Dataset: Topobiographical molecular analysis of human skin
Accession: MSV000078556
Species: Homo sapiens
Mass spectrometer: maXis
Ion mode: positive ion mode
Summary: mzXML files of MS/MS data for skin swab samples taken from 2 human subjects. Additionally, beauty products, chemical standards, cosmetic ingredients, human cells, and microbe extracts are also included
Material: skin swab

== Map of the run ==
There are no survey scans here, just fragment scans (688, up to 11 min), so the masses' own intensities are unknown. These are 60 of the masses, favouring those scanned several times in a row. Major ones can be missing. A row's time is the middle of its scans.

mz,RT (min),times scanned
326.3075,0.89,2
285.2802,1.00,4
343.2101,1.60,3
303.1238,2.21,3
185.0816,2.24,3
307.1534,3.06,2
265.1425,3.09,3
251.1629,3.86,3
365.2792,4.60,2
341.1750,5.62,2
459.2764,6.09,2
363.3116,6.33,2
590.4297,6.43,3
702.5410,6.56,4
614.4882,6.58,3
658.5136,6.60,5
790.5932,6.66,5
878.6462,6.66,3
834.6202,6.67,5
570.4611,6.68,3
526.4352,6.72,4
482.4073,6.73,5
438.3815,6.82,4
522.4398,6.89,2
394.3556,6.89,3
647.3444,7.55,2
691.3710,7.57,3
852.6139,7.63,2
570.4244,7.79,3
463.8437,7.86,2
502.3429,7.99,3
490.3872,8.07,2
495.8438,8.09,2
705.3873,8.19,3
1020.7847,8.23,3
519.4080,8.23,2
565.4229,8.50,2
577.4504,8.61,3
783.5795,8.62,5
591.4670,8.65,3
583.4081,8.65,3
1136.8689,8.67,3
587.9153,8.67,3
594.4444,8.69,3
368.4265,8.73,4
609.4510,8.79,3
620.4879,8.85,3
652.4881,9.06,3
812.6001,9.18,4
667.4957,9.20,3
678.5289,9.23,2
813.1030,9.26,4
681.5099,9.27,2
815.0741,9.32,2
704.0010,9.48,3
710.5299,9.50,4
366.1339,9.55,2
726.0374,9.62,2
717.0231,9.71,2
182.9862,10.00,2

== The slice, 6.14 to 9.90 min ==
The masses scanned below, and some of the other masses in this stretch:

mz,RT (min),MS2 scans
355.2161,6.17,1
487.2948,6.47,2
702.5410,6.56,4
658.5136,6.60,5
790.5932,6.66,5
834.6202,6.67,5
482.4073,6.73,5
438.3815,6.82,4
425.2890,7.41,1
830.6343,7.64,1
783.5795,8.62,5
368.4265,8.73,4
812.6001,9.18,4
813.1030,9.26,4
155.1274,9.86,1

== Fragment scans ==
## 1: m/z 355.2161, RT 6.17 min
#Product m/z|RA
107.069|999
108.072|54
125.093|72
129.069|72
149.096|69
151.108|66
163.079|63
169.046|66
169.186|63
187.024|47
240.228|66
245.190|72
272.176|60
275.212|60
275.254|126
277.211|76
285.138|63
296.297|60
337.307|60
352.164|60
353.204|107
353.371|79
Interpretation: Tentatively 2-(2-dodecoxyethoxy)ethyl hydrogen sulfate, CCCCCCCCCCCCOCCOCCOS(=O)(=O)O or a related isomer (C16H34O6S, [M+H]+). Likely class: Organic sulfuric acids and derivatives. This scan alone may not settle the call.
Fragment ions:
  107.069 C4H11O3+
  129.069 C10H9+
  149.096 C10H13O+
  163.079 C7H15O2S+
  245.190 C14H29OS+
  275.254 C16H35O3+ loss of SO3
  285.138 C11H25O6S+ loss of C5H10

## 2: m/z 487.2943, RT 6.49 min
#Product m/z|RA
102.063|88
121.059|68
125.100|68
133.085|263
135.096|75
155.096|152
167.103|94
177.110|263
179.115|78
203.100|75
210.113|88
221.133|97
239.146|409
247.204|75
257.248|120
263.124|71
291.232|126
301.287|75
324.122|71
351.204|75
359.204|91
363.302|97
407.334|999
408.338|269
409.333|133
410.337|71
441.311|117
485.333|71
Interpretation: Tentatively C12-alkyl-5-ethoxy-sulfate, CCCCCCCCCCCCOCCOCCOCCOCCOCCOS(=O)(=O)O or a related isomer (C22H46O9S, [M+H]+). This scan alone may not settle the call.
Fragment ions:
  133.085 C6H13O3+
  177.110 C8H17O4+
  247.204 C17H27O+
  257.248 C16H33O2+
  263.124 C15H19O4+
  301.287 C19H41S+
  407.334 C22H47O6+ loss of SO3

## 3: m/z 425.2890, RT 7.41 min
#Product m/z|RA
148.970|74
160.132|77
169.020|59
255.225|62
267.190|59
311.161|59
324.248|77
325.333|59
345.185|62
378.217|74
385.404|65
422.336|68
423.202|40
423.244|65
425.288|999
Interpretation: Best ion formula, uncertain: C22H42NaO6+. This ion alone may not settle the call.

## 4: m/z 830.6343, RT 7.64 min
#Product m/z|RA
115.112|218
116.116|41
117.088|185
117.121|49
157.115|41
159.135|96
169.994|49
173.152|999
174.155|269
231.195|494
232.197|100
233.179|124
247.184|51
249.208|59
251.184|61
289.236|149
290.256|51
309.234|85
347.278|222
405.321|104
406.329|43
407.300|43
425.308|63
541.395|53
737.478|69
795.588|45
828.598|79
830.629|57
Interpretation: Best ion formula, uncertain: C43H89O14+. The selected precursor is its M+1 isotope peak.

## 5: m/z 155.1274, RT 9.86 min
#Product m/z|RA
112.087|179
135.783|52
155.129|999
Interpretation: Best ion formula, uncertain: C7H15N4+. This scan alone may not settle the call.
Fragment ions:
  112.087 C5H10N3+ loss of C2H5N
  155.129 C7H15N4+ (precursor)
Possible structures for C7H14N4 [M+H]+ (probability):
  17% 1,3,5-triazatricyclo[3.3.1.13,7]decan-7-amine, NC12CN3CN(CN(C3)C1)C2
  83% none of these

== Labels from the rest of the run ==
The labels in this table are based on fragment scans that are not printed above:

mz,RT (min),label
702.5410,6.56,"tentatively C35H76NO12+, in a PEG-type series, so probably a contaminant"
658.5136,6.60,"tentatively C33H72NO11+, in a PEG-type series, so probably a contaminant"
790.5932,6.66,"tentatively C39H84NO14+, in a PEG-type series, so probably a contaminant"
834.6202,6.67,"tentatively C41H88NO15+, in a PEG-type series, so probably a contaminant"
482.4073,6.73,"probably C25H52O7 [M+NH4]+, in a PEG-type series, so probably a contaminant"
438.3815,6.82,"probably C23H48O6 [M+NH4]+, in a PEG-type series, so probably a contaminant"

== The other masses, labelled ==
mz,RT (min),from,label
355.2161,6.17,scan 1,"tentatively 2-(2-dodecoxyethoxy)ethyl hydrogen sulfate or an isomer, C16H34O6S [M+H]+, usually a lab contaminant"
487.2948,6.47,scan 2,"tentatively C12-alkyl-5-ethoxy-sulfate or an isomer, C22H46O9S [M+H]+, usually a lab contaminant"
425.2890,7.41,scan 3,tentatively C22H42NaO6+
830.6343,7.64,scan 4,perhaps an isotope peak of C43H89O14+
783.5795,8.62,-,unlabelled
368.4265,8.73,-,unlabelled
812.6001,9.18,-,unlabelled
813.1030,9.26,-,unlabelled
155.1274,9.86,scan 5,tentatively C7H15N4+